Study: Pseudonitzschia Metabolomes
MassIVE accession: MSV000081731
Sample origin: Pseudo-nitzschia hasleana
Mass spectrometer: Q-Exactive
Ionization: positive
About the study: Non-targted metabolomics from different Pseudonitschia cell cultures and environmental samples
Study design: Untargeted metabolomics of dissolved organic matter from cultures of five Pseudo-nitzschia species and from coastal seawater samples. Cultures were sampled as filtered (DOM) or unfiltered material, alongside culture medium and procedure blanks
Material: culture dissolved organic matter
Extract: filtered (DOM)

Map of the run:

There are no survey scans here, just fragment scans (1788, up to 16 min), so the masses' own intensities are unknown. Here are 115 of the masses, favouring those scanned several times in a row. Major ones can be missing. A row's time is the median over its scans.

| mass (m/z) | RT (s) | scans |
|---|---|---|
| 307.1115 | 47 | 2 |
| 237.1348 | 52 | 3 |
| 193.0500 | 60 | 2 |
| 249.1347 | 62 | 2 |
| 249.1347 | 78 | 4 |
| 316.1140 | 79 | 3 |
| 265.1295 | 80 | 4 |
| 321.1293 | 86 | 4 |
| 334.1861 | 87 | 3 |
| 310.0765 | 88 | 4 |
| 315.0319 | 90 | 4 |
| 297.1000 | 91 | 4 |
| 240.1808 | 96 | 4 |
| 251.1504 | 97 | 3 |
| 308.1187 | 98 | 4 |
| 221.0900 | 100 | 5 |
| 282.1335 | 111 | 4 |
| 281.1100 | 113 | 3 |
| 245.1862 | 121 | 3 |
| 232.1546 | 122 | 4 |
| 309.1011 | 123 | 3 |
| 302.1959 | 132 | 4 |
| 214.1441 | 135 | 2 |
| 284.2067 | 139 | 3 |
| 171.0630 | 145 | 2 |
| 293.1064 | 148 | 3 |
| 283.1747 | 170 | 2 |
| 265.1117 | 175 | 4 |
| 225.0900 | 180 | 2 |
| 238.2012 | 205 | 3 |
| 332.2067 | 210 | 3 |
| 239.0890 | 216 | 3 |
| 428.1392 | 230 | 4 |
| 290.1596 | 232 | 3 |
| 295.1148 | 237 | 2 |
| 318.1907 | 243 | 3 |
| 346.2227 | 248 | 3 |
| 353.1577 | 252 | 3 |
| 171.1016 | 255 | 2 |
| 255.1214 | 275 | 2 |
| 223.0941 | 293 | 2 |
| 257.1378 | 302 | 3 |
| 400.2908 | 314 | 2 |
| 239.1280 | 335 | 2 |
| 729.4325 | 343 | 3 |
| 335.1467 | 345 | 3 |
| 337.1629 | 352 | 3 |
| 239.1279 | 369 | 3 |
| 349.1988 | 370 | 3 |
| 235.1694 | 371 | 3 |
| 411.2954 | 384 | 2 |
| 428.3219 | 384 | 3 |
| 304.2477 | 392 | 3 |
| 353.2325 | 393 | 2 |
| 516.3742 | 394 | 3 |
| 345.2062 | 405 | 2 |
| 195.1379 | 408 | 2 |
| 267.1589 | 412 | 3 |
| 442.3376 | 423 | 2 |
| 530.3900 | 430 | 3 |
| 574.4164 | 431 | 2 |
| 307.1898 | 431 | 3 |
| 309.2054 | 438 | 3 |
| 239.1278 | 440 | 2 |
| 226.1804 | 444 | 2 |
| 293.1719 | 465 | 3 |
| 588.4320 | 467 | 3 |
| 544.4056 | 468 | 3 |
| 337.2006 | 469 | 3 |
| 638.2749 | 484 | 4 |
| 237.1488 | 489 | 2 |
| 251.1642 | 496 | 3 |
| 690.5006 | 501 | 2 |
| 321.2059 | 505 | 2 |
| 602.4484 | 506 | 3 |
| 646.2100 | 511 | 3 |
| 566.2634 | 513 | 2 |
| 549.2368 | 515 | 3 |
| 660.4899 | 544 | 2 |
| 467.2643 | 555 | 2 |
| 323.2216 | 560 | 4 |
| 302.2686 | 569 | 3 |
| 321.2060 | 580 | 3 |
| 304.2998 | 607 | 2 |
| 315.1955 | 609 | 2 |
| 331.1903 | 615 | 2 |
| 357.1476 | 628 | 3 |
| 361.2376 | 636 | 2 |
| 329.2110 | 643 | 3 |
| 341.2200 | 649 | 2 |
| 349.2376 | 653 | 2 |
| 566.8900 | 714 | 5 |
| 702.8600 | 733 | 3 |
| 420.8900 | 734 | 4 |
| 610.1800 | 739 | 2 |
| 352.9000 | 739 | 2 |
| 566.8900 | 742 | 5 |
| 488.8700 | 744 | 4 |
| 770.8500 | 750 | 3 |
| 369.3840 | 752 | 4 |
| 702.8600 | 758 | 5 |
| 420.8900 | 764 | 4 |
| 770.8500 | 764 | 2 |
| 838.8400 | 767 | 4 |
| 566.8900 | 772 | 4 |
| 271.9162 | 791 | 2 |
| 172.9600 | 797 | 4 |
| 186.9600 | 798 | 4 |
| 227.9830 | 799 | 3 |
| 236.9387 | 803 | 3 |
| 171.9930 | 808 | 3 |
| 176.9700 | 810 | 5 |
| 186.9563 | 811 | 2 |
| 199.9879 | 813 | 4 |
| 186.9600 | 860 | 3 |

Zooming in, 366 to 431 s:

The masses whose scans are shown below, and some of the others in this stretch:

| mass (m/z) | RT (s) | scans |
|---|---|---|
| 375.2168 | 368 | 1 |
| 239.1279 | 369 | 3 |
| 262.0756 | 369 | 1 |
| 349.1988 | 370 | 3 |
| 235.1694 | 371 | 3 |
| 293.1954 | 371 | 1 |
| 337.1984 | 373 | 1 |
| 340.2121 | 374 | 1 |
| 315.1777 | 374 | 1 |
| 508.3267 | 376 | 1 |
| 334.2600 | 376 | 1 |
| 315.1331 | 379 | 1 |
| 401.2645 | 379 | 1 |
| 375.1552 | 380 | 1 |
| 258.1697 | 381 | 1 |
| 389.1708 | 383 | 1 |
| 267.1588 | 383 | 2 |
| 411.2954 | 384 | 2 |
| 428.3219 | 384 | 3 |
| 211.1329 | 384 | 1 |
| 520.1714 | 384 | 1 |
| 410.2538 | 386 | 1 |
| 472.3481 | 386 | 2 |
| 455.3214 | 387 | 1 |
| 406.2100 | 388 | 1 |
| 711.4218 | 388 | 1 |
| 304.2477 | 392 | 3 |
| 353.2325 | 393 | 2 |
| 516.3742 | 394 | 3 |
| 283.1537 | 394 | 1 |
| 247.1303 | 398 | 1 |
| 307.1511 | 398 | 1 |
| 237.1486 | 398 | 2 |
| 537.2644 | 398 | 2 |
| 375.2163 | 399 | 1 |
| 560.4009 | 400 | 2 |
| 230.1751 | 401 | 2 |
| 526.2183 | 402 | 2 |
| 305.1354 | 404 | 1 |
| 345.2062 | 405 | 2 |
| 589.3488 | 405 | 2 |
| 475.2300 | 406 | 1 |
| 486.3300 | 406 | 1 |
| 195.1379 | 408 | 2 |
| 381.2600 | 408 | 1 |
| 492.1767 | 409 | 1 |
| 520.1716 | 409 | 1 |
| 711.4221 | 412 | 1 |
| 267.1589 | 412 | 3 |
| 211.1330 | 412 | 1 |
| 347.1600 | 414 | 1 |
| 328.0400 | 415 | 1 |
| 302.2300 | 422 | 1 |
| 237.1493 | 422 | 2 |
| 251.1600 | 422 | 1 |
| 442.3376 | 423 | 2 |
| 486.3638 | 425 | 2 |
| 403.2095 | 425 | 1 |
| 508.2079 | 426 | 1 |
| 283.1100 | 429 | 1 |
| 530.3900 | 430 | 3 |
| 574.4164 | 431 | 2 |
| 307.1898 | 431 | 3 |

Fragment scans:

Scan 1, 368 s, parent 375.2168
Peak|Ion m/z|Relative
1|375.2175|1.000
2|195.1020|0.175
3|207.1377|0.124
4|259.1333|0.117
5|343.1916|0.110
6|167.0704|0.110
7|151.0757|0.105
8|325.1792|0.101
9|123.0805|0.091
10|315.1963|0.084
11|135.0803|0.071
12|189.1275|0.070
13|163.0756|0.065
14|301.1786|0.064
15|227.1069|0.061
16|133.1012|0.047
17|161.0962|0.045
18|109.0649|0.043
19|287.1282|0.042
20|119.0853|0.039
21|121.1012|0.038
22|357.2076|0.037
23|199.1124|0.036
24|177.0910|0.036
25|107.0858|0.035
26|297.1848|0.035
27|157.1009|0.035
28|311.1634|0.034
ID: Composition C22H31O5+; not identified further. Estimated probability 1.00.
Fragment ions: m/z 375.2175 C22H31O5+ precursor; m/z 357.2076 C22H29O4+ (H2O lost); m/z 343.1916 C21H27O4+ (CH4O lost); m/z 325.1792 C21H25O3+; m/z 315.1963 C20H27O3+ (C2H4O2 lost); m/z 311.1634 C20H23O3+; m/z 297.1848 C20H25O2+ (C2H6O3 lost); m/z 287.1282 C17H19O4+ (C5H12O lost); m/z 259.1333 C16H19O3+ (C6H12O2 lost); m/z 227.1069 C15H15O2+ (C7H16O3 lost); m/z 207.1377 C13H19O2+ (C9H12O3 lost); m/z 199.1124 C14H15O+ (C8H16O4 lost); m/z 195.1020 C11H15O3+ (C11H16O2 lost); m/z 189.1275 C13H17O+ (C9H14O4 lost); m/z 177.0910 C11H13O2+ (C11H18O3 lost); m/z 167.0704 C9H11O3+; m/z 163.0756 C10H11O2+; m/z 161.0962 C11H13O+; m/z 157.1009 C12H13+; m/z 151.0757 C9H11O2+; m/z 135.0803 C9H11O+; m/z 133.1012 C10H13+; m/z 123.0805 C8H11O+; m/z 121.1012 C9H13+; m/z 119.0853 C9H11+; m/z 109.0649 C7H9O+; m/z 107.0858 C8H11+

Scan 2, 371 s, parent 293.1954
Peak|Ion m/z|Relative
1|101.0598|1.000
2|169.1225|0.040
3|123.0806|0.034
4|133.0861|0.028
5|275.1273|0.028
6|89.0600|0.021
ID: Ion C14H29O6+, likely [M+H]+ of C14H28O6; structure open. Estimated probability 0.95.
Ranked candidates for C14H28O6 [M+H]+: CCC(=O)OCCOCCOCCOCCOC(C)C (in silico) (0.05); CC(=O)OCC(C)OCC(C)OCC(C)OCC(C)O (in silico) (0.04); CC(=O)OC(C)COC(C)COC(C)COC(C)CO (in silico) (0.03); other (0.88)
Fragment ions: m/z 101.0598 C5H9O2+ (C9H20O4 lost)

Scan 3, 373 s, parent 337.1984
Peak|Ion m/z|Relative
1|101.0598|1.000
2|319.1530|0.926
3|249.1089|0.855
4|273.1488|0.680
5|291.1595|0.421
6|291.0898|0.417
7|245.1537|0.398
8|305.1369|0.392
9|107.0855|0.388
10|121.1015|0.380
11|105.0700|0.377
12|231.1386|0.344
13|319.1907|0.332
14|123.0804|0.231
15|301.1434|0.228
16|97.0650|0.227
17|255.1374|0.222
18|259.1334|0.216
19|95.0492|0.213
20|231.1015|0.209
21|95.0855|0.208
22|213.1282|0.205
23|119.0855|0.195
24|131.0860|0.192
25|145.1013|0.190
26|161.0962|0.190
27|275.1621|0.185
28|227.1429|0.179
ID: By mass alone: 145.1013 C11H13+, 131.0860 C10H11+, 123.0804 C8H11O+, 121.1015 C9H13+, 119.0855 C9H11+, 107.0855 C8H11+, 105.0700 C8H9+, 101.0598 C5H9O2+, 97.0650 C6H9O+, 95.0855 C7H11+, 95.0492 C6H7O+.

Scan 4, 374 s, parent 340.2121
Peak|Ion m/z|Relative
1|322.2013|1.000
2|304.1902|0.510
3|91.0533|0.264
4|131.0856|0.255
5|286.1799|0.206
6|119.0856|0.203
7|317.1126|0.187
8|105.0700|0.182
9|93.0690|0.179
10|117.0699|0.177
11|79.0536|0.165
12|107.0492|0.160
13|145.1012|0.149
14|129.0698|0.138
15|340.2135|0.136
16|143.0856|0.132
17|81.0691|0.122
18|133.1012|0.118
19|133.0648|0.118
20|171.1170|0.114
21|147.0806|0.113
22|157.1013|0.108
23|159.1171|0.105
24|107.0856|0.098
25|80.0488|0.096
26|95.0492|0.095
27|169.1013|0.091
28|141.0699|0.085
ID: Composition C18H30NO5+; not identified further. Estimated probability 1.00.
Fragment ions: m/z 340.2135 C18H30NO5+ precursor; m/z 322.2013 C18H28NO4+ (H2O lost); m/z 304.1902 C18H26NO3+ (2 H2O lost); m/z 286.1799 C18H24NO2+ (3 H2O lost); m/z 171.1170 C13H15+; m/z 169.1013 C13H13+; m/z 159.1171 C12H15+ (C6H15NO5 lost); m/z 157.1013 C12H13+; m/z 147.0806 C10H11O+ (C8H19NO4 lost); m/z 145.1012 C11H13+ (C7H17NO5 lost); m/z 143.0856 C11H11+; m/z 141.0699 C11H9+; m/z 133.1012 C10H13+; m/z 133.0648 C9H9O+; m/z 131.0856 C10H11+; m/z 129.0698 C10H9+; m/z 119.0856 C9H11+; m/z 117.0699 C9H9+; m/z 107.0856 C8H11+; m/z 107.0492 C7H7O+; m/z 105.0700 C8H9+; m/z 95.0492 C6H7O+; m/z 81.0691 C6H9+; m/z 80.0488 C5H6N+; m/z 79.0536 C6H7+

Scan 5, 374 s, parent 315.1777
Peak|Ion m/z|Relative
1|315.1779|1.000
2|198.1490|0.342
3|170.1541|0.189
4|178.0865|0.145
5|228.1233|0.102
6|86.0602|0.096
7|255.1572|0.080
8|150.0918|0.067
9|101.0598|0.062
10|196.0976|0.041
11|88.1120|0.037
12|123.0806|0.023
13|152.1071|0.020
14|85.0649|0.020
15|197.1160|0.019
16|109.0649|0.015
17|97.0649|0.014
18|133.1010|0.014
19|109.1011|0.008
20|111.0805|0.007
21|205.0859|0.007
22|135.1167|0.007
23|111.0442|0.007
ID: Comes out with scan 2, and the two masses fit one molecule, C14H28O6, as [M+H]+ there and [M+Na]+ here. That would make the ion C14H28NaO6+.

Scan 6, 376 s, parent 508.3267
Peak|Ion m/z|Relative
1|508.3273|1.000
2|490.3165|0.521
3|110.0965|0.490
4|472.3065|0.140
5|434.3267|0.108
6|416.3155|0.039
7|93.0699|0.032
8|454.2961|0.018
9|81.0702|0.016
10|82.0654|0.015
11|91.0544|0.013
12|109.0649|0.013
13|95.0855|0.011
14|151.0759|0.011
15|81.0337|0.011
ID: Composition C28H46NO7+; not identified further. Estimated probability 1.00.
Fragment ions: m/z 508.3273 C28H46NO7+ precursor; m/z 490.3165 C28H44NO6+ (H2O lost); m/z 472.3065 C28H42NO5+ (2 H2O lost); m/z 434.3267 C26H44NO4+ (C2H2O3 lost); m/z 416.3155 C26H42NO3+ (C2H4O4 lost); m/z 110.0965 C7H12N+; m/z 93.0699 C7H9+

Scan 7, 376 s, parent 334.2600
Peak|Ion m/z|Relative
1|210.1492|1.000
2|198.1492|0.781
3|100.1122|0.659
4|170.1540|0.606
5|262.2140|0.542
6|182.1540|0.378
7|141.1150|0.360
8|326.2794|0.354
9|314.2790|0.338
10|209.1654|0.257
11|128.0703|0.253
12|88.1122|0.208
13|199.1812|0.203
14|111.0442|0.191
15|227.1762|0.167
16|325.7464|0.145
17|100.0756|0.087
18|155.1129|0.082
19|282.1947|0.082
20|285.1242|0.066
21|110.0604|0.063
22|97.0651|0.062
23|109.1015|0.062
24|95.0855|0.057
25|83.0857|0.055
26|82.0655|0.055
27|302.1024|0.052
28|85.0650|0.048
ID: By mass alone: 111.0442 C6H7O2+, 110.0604 C6H8NO+, 109.1015 C8H13+, 100.1122 C6H14N+, 100.0756 C5H10NO+, 97.0651 C6H9O+, 95.0855 C7H11+, 88.1122 C5H14N+, 83.0857 C6H11+, 82.0655 C5H8N+.

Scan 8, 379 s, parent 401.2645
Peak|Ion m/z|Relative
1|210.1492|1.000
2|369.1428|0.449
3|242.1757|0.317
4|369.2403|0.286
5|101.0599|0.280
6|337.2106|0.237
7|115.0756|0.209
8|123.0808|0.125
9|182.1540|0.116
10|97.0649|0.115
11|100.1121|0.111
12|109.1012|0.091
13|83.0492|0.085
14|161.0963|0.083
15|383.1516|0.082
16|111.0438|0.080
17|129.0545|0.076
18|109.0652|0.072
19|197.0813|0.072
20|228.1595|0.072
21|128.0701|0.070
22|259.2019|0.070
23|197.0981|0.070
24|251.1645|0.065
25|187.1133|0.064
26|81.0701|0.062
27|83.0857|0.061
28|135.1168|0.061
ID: Ion C20H37N2O6+, likely [M+H]+ of C20H36N2O6; structure open. Estimated probability 0.90.
Ranked candidates for C20H36N2O6 [M+H]+: COC(=O)CCCCC(=O)NCCCCCCNC(=O)CCCCC(=O)OC (0.24); O=C(O)CCCCCC(=O)NCCCCCCNC(=O)CCCCCC(=O)O (0.03); other (0.73)
Fragment ions: m/z 369.2403 C19H33N2O5+ (CH4O lost); m/z 259.2019 C13H27N2O3+ (C7H10O3 lost); m/z 251.1645 C15H23O3+ (C5H14N2O3 lost); m/z 242.1757 C13H24NO3+ (C7H13NO3 lost); m/z 228.1595 C12H22NO3+ (C8H15NO3 lost); m/z 210.1492 C12H20NO2+ (C8H17NO4 lost); m/z 197.0813 C10H13O4+; m/z 182.1540 C11H20NO+; m/z 161.0963 C11H13O+; m/z 135.1168 C10H15+; m/z 129.0545 C6H9O3+; m/z 128.0701 C6H10NO2+; m/z 123.0808 C8H11O+; m/z 115.0756 C6H11O2+; m/z 111.0438 C6H7O2+; m/z 109.1012 C8H13+; m/z 109.0652 C7H9O+; m/z 101.0599 C5H9O2+; m/z 100.1121 C6H14N+; m/z 97.0649 C6H9O+; m/z 83.0857 C6H11+; m/z 83.0492 C5H7O+; m/z 81.0701 C6H9+

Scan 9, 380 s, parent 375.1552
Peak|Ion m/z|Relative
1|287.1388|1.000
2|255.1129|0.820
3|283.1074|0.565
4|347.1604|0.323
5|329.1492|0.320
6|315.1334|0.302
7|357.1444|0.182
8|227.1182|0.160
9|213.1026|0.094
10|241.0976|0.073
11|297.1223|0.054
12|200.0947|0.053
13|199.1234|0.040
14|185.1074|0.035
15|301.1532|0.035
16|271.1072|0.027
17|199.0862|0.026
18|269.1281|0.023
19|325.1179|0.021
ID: Ion C19H23N2O6+, likely [M+H]+ of C19H22N2O6; structure open. Estimated probability 0.91.
Ranked candidates for C19H22N2O6 [M+H]+: COC(=O)CCc1c(C=O)[nH]c(C=C2NC(=O)C(CCC(=O)O)=C2C)c1C (in silico) (0.08); Cc1c(C=O)[nH]c(Cc2[nH]c(C=O)c(C)c2CCC(=O)O)c1CCC(=O)O (0.04); COC(=O)CCc1c(C=C2NC(=O)C(C)=C2CCC(=O)O)[nH]c(C=O)c1C (in silico) (0.03); COC(=O)CCC1=C(C)C(=O)NC1=Cc1[nH]c(C=O)c(C)c1CCC(=O)O (in silico) (0.03); other (0.82)
Fragment ions: m/z 357.1444 C19H21N2O5+ (H2O lost); m/z 347.1604 C18H23N2O5+ (CO lost); m/z 329.1492 C18H21N2O4+ (CH2O2 lost); m/z 315.1334 C17H19N2O4+ (C2H4O2 lost); m/z 297.1223 C17H17N2O3+ (C2H6O3 lost); m/z 287.1388 C16H19N2O3+ (C3H4O3 lost); m/z 283.1074 C16H15N2O3+ (C3H8O3 lost); m/z 255.1129 C15H15N2O2+ (C4H8O4 lost); m/z 241.0976 C14H13N2O2+ (C5H10O4 lost); m/z 227.1182 C14H15N2O+ (C5H8O5 lost); m/z 213.1026 C13H13N2O+ (C6H10O5 lost); m/z 199.1234 C13H15N2+ (C6H8O6 lost)

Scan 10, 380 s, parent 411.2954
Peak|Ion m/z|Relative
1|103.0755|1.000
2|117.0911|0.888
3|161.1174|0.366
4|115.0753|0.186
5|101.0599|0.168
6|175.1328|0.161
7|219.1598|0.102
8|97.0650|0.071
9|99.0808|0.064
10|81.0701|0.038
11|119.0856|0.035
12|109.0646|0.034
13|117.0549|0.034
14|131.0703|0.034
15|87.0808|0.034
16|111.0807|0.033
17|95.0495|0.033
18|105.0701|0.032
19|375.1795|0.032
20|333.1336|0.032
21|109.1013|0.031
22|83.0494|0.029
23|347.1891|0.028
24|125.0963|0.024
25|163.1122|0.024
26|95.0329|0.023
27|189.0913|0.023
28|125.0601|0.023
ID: Ion C20H43O8+, likely [M+H]+ of C20H42O8; structure open. Estimated probability 0.96.
Ranked candidates for C20H42O8 [M+H]+: CC(O)COC(C)COC(C)COC(C)COC(C)COC(C)COCCO (in silico) (0.06); CC(CO)OCC(C)OCC(C)OCC(C)OCC(C)OCC(C)OCCO (in silico) (0.05); CCOCC(O)COC(C)COC(C)COC(C)COC(C)COC(C)CO (0.03); other (0.86)
Fragment ions: m/z 219.1598 C11H23O4+ (C9H20O4 lost); m/z 175.1328 C9H19O3+; m/z 161.1174 C8H17O3+; m/z 117.0911 C6H13O2+; m/z 115.0753 C6H11O2+; m/z 103.0755 C5H11O2+; m/z 101.0599 C5H9O2+; m/z 99.0808 C6H11O+; m/z 97.0650 C6H9O+

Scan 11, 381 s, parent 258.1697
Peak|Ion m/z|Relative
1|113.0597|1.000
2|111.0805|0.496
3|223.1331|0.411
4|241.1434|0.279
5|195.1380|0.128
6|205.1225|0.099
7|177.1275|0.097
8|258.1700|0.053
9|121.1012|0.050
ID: Composition C13H24NO4+; not identified further. Estimated probability 1.00.
Fragment ions: m/z 258.1700 C13H24NO4+ precursor; m/z 241.1434 C13H21O4+ (NH3 lost); m/z 223.1331 C13H19O3+ (H2O + NH3 lost); m/z 205.1225 C13H17O2+ (2 H2O + NH3 lost); m/z 195.1380 C12H19O2+ (CH5NO2 lost); m/z 177.1275 C12H17O+; m/z 121.1012 C9H13+ (C4H11NO4 lost); m/z 113.0597 C6H9O2+ (C7H15NO2 lost); m/z 111.0805 C7H11O+ (C6H13NO3 lost)

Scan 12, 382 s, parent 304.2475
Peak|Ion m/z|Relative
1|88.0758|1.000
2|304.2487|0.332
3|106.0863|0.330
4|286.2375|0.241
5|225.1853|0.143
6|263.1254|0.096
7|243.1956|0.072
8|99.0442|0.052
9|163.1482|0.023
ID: Ion C16H34NO4+, likely [M+H]+ of C16H33NO4; structure open. Estimated probability 0.97. Class: Fatty Acyls.
Ranked candidates for C16H33NO4 [M+H]+: O=C(CCCCCCCCCCCO)N(CCO)CCO (in silico) (0.11); O=C(CCCCCCCCCCCO)OCCNCCO (in silico) (0.03); other (0.86)
Fragment ions: m/z 304.2487 C16H34NO4+ precursor; m/z 286.2375 C16H32NO3+ (H2O lost); m/z 243.1956 C14H27O3+ (C2H7NO lost); m/z 225.1853 C14H25O2+; m/z 106.0863 C4H12NO2+ (C12H22O2 lost); m/z 99.0442 C5H7O2+; m/z 88.0758 C4H10NO+

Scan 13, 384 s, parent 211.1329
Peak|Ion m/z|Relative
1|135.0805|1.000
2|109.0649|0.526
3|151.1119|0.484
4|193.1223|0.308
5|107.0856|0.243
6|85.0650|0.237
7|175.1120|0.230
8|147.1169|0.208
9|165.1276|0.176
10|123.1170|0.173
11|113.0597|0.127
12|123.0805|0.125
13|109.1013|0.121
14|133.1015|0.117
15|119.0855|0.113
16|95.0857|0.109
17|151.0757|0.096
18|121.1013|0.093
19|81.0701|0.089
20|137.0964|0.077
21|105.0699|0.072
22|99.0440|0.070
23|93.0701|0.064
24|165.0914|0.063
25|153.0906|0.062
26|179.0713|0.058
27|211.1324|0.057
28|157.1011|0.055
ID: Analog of Methyl jasmonate (CCC=CCC1C(=O)CCC1CC(=O)OC); mass difference -14.0157, -CH2. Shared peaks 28, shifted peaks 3. That gives C12H18O3 ([M+H]+). Treat the relationship as a lead only.
Fragment ions: m/z 211.1324 C12H19O3+ precursor; m/z 193.1223 C12H17O2+ (H2O lost); m/z 175.1120 C12H15O+ (2 H2O lost); m/z 165.1276 C11H17O+ (CH2O2 lost); m/z 165.0914 C10H13O2+ (C2H6O lost); m/z 151.1119 C10H15O+ (C2H4O2 lost); m/z 151.0757 C9H11O2+ (C3H8O lost); m/z 147.1169 C11H15+ (CH2O2 + H2O lost); m/z 137.0964 C9H13O+ (C3H6O2 lost); m/z 135.0805 C9H11O+ (C3H8O2 lost); m/z 133.1015 C10H13+ (C2H6O3 lost); m/z 123.1170 C9H15+ (C3H4O3 lost); m/z 123.0805 C8H11O+ (C4H8O2 lost); m/z 121.1013 C9H13+ (C3H6O3 lost); m/z 119.0855 C9H11+ (C3H8O3 lost); m/z 109.1013 C8H13+ (C4H6O3 lost); m/z 109.0649 C7H9O+ (C5H10O2 lost); m/z 107.0856 C8H11+ (C4H8O3 lost); m/z 105.0699 C8H9+ (C4H10O3 lost); m/z 95.0857 C7H11+ (C5H8O3 lost); m/z 93.0701 C7H9+ (C5H10O3 lost); m/z 85.0650 C5H9O+ (C7H10O2 lost); m/z 81.0701 C6H9+ (C6H10O3 lost)

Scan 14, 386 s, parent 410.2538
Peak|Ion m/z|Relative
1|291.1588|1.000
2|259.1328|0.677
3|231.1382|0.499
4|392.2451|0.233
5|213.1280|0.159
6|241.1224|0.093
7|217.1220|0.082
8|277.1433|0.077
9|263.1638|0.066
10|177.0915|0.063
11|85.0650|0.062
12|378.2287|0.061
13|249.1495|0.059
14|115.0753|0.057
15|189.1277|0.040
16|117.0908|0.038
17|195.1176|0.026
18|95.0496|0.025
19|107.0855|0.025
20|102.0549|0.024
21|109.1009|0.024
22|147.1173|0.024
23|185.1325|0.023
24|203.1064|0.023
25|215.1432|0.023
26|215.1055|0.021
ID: Composition C22H36NO6+; not identified further. Estimated probability 0.98.
Fragment ions: m/z 392.2451 C22H34NO5+ (H2O lost); m/z 378.2287 C21H32NO5+ (CH4O lost); m/z 291.1588 C17H23O4+ (C5H13NO2 lost); m/z 277.1433 C16H21O4+ (C6H15NO2 lost); m/z 263.1638 C16H23O3+ (C6H13NO3 lost); m/z 249.1495 C15H21O3+ (C7H15NO3 lost); m/z 231.1382 C15H19O2+ (C7H17NO4 lost); m/z 217.1220 C14H17O2+ (C8H19NO4 lost); m/z 213.1280 C15H17O+; m/z 177.0915 C11H13O2+; m/z 115.0753 C6H11O2+; m/z 85.0650 C5H9O+

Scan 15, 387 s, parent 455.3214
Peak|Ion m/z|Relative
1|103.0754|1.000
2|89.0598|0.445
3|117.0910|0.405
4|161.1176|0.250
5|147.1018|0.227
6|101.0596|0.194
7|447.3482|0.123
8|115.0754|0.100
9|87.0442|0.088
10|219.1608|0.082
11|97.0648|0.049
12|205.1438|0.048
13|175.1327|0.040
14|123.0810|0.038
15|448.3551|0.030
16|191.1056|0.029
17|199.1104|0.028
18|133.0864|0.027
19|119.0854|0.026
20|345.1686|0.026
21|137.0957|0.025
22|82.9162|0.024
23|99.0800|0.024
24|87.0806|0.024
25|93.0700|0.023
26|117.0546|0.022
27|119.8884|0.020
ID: Ion C22H47O9+, likely [M+H]+ of C22H46O9; structure open. Estimated probability 0.97.
Ranked candidates for C22H46O9 [M+H]+: OCCCOCCCOCCCOCCCOCCCOCCCOCCOCCO (in silico) (0.06); CC(CO)OCC(C)OCC(C)OCC(C)OCC(C)OCC(C)OCCOCCO (in silico) (0.05); other (0.89)
Fragment ions: m/z 205.1438 C10H21O4+; m/z 161.1176 C8H17O3+; m/z 147.1018 C7H15O3+; m/z 117.0910 C6H13O2+; m/z 115.0754 C6H11O2+; m/z 103.0754 C5H11O2+; m/z 101.0596 C5H9O2+; m/z 97.0648 C6H9O+; m/z 89.0598 C4H9O2+; m/z 87.0442 C4H7O2+

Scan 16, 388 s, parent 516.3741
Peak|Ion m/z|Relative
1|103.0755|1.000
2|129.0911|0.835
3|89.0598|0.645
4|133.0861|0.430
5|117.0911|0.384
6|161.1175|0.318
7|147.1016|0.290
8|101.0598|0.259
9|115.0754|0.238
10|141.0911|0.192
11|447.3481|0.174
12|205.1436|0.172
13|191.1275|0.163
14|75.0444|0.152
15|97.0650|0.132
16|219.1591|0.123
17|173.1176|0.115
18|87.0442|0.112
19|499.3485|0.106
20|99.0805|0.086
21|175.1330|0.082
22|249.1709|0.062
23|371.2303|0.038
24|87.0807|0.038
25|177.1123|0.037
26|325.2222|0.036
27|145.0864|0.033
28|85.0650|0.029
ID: Ion C24H54NO10+, likely [M+NH4]+ of C24H50O10; structure open. Estimated probability 0.96. Class: Organooxygen compounds.
Fragment ions: m/z 499.3485 C24H51O10+ (NH3 lost); m/z 249.1709 C12H25O5+; m/z 219.1591 C11H23O4+; m/z 205.1436 C10H21O4+; m/z 191.1275 C9H19O4+; m/z 175.1330 C9H19O3+; m/z 173.1176 C9H17O3+; m/z 161.1175 C8H17O3+; m/z 147.1016 C7H15O3+; m/z 141.0911 C8H13O2+; m/z 133.0861 C6H13O3+; m/z 129.0911 C7H13O2+; m/z 117.0911 C6H13O2+; m/z 115.0754 C6H11O2+; m/z 103.0755 C5H11O2+; m/z 101.0598 C5H9O2+; m/z 99.0805 C6H11O+; m/z 97.0650 C6H9O+; m/z 89.0598 C4H9O2+; m/z 87.0442 C4H7O2+; m/z 75.0444 C3H7O2+

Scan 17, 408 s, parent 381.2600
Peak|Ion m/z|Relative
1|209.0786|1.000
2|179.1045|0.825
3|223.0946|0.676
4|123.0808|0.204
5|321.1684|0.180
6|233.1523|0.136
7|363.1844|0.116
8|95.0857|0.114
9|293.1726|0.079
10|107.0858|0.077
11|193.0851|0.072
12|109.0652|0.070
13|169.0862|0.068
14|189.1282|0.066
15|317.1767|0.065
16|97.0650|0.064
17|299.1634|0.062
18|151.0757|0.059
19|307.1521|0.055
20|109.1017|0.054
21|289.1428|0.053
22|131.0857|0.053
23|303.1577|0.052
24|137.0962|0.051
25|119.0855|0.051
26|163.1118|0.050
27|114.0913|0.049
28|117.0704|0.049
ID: By mass alone: 163.1118 C11H15O+, 137.0962 C9H13O+, 131.0857 C10H11+, 123.0808 C8H11O+, 119.0855 C9H11+, 109.1017 C8H13+, 109.0652 C7H9O+, 107.0858 C8H11+, 97.0650 C6H9O+, 95.0857 C7H11+.

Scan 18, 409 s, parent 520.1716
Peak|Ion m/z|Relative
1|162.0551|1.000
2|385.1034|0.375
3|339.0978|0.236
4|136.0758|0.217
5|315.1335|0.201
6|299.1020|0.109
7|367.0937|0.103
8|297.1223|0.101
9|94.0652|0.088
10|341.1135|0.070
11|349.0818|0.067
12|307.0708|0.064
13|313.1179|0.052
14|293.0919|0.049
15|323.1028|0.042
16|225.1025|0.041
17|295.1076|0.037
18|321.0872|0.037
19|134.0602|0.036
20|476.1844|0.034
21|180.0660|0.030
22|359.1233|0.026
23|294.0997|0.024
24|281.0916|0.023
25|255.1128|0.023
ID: Tentative formulas, best first: C27H26N3O8+ 0.17. By mass alone: 136.0758 C8H10NO+, 94.0652 C6H8N+. Often a marker: 136.0758 (tyrosine immonium); isomers are possible.

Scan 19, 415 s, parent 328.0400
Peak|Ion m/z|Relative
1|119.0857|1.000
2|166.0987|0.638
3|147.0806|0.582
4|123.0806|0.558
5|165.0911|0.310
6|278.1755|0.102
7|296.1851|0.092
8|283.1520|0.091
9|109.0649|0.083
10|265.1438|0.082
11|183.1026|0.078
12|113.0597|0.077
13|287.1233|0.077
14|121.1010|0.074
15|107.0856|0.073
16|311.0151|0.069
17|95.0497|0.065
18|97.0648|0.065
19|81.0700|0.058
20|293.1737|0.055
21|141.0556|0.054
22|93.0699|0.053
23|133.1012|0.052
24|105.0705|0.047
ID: Tentative formulas, best first: C14H15ClNO4S+ 0.28. By mass alone: 123.0806 C8H11O+, 121.1010 C9H13+, 119.0857 C9H11+, 113.0597 C6H9O2+, 109.0649 C7H9O+, 107.0856 C8H11+, 97.0648 C6H9O+, 95.0497 C6H7O+, 93.0699 C7H9+, 81.0700 C6H9+.

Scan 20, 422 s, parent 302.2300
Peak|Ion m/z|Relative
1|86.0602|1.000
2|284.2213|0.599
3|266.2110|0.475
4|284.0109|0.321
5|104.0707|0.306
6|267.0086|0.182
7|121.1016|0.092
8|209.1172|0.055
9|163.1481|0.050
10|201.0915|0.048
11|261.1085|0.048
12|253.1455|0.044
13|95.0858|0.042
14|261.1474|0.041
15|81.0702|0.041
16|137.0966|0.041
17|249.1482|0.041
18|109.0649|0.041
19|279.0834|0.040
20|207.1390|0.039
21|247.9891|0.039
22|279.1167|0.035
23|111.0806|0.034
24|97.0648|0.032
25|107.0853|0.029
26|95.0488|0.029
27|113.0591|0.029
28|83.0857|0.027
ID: By mass alone: 86.0602 C4H8NO+.

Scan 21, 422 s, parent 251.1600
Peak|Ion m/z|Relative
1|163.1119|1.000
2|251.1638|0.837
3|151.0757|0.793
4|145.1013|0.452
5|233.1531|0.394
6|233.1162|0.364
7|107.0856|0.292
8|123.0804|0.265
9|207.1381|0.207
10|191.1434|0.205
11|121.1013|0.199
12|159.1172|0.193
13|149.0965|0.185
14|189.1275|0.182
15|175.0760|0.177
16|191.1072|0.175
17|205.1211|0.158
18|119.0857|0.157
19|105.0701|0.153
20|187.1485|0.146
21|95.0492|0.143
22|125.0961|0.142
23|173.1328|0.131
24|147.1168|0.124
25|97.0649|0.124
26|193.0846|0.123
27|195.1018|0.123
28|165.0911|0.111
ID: By mass alone: 159.1172 C12H15+, 125.0961 C8H13O+, 97.0649 C6H9O+.

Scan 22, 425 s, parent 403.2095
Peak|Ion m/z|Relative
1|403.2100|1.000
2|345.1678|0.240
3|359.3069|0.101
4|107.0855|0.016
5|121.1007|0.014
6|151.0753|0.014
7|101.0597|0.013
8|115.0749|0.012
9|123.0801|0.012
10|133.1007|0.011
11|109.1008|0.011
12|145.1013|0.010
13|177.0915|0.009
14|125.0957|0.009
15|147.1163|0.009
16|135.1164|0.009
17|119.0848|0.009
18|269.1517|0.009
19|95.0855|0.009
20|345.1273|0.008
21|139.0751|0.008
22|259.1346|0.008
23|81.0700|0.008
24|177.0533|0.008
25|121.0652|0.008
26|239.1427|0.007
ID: Ion formula probably C21H32NaO6+. Estimated probability 0.83.
Fragment ions: m/z 403.2100 C21H32NaO6+ precursor; m/z 345.1678 C18H26NaO5+ (C3H6O lost); m/z 151.0753 C9H11O2+; m/z 145.1013 C11H13+; m/z 133.1007 C10H13+; m/z 123.0801 C8H11O+; m/z 121.1007 C9H13+; m/z 115.0749 C6H11O2+; m/z 109.1008 C8H13+; m/z 107.0855 C8H11+; m/z 101.0597 C5H9O2+

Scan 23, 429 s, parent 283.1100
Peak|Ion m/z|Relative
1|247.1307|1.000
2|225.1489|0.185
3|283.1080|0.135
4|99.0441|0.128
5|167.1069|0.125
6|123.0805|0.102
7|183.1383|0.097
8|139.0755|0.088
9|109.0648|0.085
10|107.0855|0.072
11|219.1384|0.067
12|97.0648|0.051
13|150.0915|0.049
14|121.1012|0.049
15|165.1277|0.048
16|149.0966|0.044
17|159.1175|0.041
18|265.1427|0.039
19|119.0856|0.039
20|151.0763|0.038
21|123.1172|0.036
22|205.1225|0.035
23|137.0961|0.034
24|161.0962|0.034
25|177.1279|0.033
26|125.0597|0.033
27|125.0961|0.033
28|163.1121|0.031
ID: By mass alone: 123.0805 C8H11O+, 109.0648 C7H9O+, 107.0855 C8H11+, 99.0441 C5H7O2+, 97.0648 C6H9O+.

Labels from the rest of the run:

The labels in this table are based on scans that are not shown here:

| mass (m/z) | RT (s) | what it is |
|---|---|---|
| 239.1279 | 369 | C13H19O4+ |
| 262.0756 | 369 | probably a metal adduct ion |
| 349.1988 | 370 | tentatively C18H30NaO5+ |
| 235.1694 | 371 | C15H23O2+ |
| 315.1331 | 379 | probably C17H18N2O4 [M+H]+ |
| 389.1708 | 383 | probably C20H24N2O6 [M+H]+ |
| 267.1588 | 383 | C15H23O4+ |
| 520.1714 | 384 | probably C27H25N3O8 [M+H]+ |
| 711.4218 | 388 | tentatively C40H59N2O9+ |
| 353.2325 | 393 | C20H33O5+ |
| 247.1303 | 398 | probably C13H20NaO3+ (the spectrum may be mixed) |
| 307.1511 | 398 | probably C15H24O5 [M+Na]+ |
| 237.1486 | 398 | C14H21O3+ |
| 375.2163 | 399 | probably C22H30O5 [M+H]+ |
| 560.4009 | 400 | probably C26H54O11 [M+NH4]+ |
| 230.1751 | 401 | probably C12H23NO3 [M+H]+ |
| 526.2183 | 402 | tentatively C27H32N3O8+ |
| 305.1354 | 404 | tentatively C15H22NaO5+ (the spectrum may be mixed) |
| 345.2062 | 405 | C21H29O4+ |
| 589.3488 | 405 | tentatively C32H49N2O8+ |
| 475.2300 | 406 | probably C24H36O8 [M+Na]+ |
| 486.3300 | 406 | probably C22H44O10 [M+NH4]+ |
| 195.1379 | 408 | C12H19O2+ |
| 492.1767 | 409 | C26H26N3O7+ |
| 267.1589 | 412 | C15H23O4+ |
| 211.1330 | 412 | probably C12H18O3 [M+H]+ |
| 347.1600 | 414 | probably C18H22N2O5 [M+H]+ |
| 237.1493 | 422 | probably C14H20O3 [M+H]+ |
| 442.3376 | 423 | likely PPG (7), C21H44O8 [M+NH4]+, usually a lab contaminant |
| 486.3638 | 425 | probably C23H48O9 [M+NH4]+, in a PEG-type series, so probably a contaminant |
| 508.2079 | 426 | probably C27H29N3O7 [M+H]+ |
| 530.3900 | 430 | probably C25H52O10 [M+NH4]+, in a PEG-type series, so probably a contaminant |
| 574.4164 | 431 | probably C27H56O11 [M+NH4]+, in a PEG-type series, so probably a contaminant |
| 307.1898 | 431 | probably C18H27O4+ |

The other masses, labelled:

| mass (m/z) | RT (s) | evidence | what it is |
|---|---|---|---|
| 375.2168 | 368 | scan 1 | C22H31O5+ |
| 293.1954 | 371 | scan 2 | probably C14H28O6 [M+H]+ |
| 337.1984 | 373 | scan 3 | no label |
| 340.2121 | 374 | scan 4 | C18H30NO5+ |
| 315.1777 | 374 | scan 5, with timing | probably [M+Na]+ of the molecule that gives 293.1954 (C14H28O6) |
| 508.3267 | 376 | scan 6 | C28H46NO7+ |
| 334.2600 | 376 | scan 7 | no label |
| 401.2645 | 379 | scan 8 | probably C20H36N2O6 [M+H]+ |
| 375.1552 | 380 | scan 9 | probably C19H22N2O6 [M+H]+ |
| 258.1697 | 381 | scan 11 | C13H24NO4+ |
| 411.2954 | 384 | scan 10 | probably C20H42O8 [M+H]+ |
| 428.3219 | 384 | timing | probably [M+NH4]+ of the molecule that gives 411.2954 (C20H42O8) |
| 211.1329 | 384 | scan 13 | probably C12H18O3 [M+H]+ |
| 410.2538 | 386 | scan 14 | C22H36NO6+ |
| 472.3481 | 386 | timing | probably [M+NH4]+ of the molecule that gives 455.3214 (C22H46O9) |
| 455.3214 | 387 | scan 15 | probably C22H46O9 [M+H]+ |
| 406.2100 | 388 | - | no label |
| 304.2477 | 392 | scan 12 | probably C16H33NO4 [M+H]+ |
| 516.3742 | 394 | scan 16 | probably C24H50O10 [M+NH4]+ |
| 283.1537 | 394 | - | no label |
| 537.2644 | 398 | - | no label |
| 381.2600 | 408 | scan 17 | no label |
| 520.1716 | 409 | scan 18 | no label |
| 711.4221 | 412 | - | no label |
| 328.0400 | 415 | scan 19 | no label |
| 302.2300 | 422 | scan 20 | no label |
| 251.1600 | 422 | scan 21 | no label |
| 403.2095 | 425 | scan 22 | tentatively C21H32NaO6+ |
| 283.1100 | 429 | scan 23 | no label |

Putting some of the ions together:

- At 371 s, 2 masses probably come from one molecule, C14H28O6: 293.1954 [M+H]+ and 315.1777 [M+Na]+.
- At 384 s, 2 masses probably come from one molecule, C20H42O8: 411.2954 [M+H]+ and 428.3219 [M+NH4]+.
- At 387 s, 2 masses probably come from one molecule, C22H46O9: 455.3214 [M+H]+ and 472.3481 [M+NH4]+.